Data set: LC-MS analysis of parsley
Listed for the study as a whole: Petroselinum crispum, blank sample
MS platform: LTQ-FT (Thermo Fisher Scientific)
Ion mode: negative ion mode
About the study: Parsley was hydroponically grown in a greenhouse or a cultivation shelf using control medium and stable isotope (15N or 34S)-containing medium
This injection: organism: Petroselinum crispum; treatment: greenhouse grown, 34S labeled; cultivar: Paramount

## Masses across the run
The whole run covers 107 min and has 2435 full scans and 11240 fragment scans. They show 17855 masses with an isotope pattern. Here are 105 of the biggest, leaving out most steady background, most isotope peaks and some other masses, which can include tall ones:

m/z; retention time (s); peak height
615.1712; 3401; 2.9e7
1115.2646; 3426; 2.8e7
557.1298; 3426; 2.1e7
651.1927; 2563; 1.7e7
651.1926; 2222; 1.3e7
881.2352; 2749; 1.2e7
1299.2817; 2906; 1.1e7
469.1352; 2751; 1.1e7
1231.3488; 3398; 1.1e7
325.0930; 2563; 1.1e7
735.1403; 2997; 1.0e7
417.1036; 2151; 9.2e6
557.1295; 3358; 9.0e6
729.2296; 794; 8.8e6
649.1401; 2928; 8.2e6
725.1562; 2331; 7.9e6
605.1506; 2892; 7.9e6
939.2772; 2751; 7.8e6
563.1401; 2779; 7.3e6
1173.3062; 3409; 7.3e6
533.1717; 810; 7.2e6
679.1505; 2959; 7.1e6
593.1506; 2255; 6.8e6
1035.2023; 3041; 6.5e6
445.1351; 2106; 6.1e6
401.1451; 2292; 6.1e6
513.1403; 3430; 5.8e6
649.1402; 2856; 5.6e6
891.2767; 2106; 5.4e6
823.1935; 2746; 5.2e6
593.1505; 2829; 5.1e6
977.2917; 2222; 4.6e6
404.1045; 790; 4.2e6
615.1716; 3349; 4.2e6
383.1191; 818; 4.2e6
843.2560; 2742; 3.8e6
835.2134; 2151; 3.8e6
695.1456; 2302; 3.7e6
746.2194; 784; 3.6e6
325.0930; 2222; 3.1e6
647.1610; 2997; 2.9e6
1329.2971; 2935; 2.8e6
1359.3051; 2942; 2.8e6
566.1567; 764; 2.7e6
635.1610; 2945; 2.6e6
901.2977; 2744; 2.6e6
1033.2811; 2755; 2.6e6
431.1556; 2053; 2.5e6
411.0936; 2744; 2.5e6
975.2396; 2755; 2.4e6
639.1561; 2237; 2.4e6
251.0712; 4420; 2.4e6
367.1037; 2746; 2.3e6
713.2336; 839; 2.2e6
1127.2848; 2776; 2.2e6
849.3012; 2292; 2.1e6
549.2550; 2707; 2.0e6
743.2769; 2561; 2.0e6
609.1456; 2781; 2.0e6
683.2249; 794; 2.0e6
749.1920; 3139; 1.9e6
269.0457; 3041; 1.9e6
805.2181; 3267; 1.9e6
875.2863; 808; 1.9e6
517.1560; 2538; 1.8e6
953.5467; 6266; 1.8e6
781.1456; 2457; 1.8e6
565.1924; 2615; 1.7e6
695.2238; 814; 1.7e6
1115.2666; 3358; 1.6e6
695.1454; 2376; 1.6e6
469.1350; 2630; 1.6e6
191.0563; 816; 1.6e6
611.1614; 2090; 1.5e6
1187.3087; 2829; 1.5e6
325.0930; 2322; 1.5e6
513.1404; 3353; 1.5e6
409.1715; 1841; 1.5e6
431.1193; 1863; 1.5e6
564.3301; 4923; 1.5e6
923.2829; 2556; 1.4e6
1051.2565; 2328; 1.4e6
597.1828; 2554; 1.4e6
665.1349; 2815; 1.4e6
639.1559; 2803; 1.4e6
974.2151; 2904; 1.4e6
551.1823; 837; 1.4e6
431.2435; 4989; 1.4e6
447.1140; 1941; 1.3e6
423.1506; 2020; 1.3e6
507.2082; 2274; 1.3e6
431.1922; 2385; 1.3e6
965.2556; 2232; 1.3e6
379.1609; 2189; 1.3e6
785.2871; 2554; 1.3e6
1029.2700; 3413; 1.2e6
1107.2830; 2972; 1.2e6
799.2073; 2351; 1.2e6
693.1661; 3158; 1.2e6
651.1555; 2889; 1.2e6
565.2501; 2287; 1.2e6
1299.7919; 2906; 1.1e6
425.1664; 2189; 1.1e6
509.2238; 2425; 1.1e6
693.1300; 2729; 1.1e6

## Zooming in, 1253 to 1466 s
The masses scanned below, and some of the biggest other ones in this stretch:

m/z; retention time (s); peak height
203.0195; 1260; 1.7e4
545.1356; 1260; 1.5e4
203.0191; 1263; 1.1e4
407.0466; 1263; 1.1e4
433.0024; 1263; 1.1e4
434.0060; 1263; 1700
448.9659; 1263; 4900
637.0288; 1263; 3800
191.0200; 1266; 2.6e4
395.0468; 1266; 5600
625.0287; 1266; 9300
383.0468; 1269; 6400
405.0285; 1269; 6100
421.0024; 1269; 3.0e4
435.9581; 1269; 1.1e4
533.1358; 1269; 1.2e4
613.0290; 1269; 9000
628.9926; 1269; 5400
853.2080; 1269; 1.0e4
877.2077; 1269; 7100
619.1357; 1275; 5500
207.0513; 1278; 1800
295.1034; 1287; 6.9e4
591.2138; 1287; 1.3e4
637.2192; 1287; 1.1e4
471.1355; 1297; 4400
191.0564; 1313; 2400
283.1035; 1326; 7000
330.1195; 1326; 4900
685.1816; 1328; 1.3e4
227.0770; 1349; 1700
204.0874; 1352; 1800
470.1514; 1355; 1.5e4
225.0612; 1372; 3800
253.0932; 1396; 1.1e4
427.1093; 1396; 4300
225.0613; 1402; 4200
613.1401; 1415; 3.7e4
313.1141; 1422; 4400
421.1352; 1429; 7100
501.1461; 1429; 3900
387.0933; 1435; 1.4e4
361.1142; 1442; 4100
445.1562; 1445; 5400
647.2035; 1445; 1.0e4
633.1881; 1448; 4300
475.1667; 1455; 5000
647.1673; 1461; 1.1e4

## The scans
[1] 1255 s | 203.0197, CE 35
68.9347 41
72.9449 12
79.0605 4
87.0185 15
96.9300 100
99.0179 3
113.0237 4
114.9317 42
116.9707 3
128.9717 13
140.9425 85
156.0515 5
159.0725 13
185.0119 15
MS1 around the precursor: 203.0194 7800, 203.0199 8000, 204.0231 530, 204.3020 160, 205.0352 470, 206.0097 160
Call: Reads as inorganic or metal-containing ion. Estimated probability 0.65. The spectrum may be mixed.

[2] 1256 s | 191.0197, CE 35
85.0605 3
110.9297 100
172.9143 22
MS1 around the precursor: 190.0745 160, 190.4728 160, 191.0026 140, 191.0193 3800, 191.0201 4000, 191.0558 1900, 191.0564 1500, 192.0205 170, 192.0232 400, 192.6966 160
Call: Ion formula probably C6H7O7-. Much of the strong signal is not assigned to this ion. The spectrum may be mixed.

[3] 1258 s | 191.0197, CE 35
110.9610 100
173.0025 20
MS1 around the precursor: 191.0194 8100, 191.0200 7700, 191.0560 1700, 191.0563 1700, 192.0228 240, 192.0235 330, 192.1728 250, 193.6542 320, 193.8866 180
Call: Ion formula probably C6H7O7-. Much of the strong signal is not assigned to this ion. The spectrum may be mixed.

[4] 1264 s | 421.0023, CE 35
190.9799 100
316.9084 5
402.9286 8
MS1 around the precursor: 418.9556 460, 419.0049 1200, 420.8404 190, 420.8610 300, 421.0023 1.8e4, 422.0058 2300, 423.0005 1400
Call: Reads as inorganic or metal-containing ion. Estimated probability 0.65.

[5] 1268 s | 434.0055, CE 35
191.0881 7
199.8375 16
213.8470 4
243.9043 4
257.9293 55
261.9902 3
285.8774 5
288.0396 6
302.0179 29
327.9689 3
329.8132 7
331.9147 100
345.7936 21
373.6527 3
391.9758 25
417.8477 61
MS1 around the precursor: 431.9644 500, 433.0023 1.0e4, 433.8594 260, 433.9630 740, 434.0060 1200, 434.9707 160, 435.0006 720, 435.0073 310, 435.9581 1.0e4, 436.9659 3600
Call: Reads as inorganic or metal-containing ion. Estimated probability 0.65.

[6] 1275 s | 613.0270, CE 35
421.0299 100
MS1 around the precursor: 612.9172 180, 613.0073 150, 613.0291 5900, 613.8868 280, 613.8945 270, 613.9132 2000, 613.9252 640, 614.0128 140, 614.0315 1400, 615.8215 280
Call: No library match. Formula candidates: C18H17N2O22- 0.27.

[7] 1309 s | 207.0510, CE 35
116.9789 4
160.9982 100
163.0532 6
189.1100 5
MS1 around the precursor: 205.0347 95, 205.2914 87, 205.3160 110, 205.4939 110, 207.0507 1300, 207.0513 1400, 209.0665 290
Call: Composition C7H11O7-; not identified further. This scan alone may not settle the call. Much of the strong signal is not assigned to this ion.

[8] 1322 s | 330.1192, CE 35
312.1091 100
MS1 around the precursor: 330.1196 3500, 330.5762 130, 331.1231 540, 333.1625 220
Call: Composition C14H20NO8-; not identified further. Estimated probability 0.94.
Peaks: 312.1091: C14H18NO7- loss of H2O

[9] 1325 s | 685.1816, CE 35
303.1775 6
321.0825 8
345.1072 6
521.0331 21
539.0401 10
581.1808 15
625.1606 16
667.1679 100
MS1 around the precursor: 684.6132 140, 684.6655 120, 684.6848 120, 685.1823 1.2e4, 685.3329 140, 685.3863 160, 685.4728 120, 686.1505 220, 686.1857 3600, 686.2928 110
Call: Precursor ion composition C32H26FN8O9-; no structure assigned.
Peaks: 625.1606: C30H22FN8O7- loss of C2H4O2; 667.1679: C32H24FN8O8- loss of H2O

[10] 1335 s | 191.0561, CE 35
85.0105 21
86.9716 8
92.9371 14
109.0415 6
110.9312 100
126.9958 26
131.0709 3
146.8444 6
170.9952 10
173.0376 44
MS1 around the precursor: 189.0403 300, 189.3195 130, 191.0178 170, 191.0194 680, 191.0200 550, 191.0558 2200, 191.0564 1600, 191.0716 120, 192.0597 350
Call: Ion formula probably C7H11O6-. This scan alone may not settle the call. Much of the strong signal is not assigned to this ion. The spectrum may be mixed.

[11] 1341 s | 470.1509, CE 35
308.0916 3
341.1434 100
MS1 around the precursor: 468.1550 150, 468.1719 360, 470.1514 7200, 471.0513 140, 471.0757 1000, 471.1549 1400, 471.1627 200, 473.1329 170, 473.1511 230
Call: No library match. No confident formula.

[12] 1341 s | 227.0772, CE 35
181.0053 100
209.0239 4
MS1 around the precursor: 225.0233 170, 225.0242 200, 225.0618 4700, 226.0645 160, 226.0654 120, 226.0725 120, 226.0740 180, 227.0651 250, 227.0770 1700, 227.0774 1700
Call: Ion formula probably C7H15O8-. This scan alone may not settle the call. Much of the strong signal is not assigned to this ion. The spectrum may be mixed.

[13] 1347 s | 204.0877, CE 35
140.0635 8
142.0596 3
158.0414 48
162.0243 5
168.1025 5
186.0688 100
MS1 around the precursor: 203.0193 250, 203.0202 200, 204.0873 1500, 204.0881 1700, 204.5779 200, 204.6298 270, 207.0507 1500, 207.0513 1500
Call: Ion formula probably C8H14NO5-. Much of the strong signal is not assigned to this ion. The spectrum may be mixed.

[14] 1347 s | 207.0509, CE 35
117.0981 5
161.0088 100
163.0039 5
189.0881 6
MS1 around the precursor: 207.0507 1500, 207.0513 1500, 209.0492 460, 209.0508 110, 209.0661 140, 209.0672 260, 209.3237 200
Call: Ion formula probably C7H11O7-. Estimated probability 0.65. The spectrum may be mixed.
Peaks: 161.0088: C5H5O6- loss of C2H6O

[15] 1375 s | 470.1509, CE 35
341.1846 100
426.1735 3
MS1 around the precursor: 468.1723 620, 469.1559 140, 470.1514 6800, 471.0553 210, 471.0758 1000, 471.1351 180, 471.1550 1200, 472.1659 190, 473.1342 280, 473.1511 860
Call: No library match. Formula candidates: C21H28NO9S- 0.11.

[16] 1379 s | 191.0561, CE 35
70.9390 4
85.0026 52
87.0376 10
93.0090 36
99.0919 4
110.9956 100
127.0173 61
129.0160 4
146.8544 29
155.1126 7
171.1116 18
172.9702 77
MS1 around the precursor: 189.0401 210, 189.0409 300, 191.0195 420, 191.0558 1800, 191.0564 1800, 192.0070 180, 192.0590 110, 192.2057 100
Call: Ion formula probably C7H11O6-. Much of the strong signal is not assigned to this ion. The spectrum may be mixed.

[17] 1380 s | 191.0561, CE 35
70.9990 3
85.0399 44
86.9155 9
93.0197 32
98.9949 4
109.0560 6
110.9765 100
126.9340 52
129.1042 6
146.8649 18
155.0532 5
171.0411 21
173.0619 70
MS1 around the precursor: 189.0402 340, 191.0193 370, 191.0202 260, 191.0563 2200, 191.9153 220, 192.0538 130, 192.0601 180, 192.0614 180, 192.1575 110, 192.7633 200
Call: Ion formula probably C7H11O6-. This scan alone may not settle the call. Much of the strong signal is not assigned to this ion.

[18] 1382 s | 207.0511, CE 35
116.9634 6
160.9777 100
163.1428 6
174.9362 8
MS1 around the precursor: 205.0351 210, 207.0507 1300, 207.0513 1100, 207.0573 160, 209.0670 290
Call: Ion formula probably C7H11O7-. Another ion of the same compound would help confirm this. Much of the strong signal is not assigned to this ion. The spectrum may be mixed.

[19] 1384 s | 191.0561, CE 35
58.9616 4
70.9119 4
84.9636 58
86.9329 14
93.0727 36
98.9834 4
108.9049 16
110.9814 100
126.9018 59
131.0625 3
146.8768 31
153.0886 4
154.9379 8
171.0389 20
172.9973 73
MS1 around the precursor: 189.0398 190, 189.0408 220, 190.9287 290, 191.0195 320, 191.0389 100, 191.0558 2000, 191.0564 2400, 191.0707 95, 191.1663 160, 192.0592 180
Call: Ion formula probably C7H11O6-. Much of the strong signal is not assigned to this ion. The spectrum may be mixed.

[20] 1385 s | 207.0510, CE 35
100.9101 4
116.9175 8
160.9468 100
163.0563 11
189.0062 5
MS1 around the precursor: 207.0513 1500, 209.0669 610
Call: Ion formula probably C7H11O7-. Another ion of the same compound would help confirm this. Much of the strong signal is not assigned to this ion.

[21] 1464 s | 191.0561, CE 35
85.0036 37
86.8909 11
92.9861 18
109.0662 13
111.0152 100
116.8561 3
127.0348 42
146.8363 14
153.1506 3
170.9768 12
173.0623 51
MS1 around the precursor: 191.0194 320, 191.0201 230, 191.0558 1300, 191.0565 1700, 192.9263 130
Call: Ion formula probably C7H11O6-. This scan alone may not settle the call. Much of the strong signal is not assigned to this ion. The spectrum may be mixed.

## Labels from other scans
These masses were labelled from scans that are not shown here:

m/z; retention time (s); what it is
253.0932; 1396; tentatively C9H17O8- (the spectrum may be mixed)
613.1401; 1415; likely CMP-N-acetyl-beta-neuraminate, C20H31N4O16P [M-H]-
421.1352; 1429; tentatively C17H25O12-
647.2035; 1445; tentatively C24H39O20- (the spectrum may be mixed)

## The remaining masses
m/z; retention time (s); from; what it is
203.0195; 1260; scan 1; probably an inorganic or metal-containing ion
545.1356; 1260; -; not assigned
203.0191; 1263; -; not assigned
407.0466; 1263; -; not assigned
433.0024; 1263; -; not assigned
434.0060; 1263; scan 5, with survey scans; probably an isotope peak of 433.0024
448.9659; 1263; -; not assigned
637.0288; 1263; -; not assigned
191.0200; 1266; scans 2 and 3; tentatively C6H7O7- (the spectrum may be mixed), which with 383.0468 and 405.0285 fits [M-H]- of C6H8O7
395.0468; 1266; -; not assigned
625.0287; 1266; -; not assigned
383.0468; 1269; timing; probably [2M-H]- of the molecule that gives 191.0200 (tentatively C6H8O7)
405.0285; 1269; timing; probably [2M+Na-2H]- of the molecule that gives 191.0200 (tentatively C6H8O7)
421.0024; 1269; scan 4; probably an inorganic or metal-containing ion
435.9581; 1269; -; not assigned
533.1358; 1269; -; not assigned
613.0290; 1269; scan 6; not assigned
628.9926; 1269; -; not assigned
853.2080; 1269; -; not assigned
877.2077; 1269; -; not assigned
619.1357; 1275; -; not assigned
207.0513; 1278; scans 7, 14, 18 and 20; probably C7H11O7- (the spectrum may be mixed)
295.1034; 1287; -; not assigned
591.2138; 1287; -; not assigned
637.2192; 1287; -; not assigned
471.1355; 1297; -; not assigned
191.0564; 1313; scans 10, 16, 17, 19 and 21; tentatively C7H11O6- (the spectrum may be mixed)
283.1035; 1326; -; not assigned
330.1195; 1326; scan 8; C14H20NO8-
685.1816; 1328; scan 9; C32H26FN8O9-
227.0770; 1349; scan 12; tentatively C7H15O8- (the spectrum may be mixed)
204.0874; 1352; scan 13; tentatively C8H14NO5- (the spectrum may be mixed)
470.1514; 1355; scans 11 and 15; not assigned
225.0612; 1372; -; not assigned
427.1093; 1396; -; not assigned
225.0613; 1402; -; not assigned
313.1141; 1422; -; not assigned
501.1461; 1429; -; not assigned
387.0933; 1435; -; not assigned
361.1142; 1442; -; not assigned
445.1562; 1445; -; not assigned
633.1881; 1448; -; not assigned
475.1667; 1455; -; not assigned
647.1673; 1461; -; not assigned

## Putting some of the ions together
- At 1266 s, 3 masses probably come from one molecule, C6H8O7: 191.0200 [M-H]-, 383.0468 [2M-H]- and 405.0285 [2M+Na-2H]-.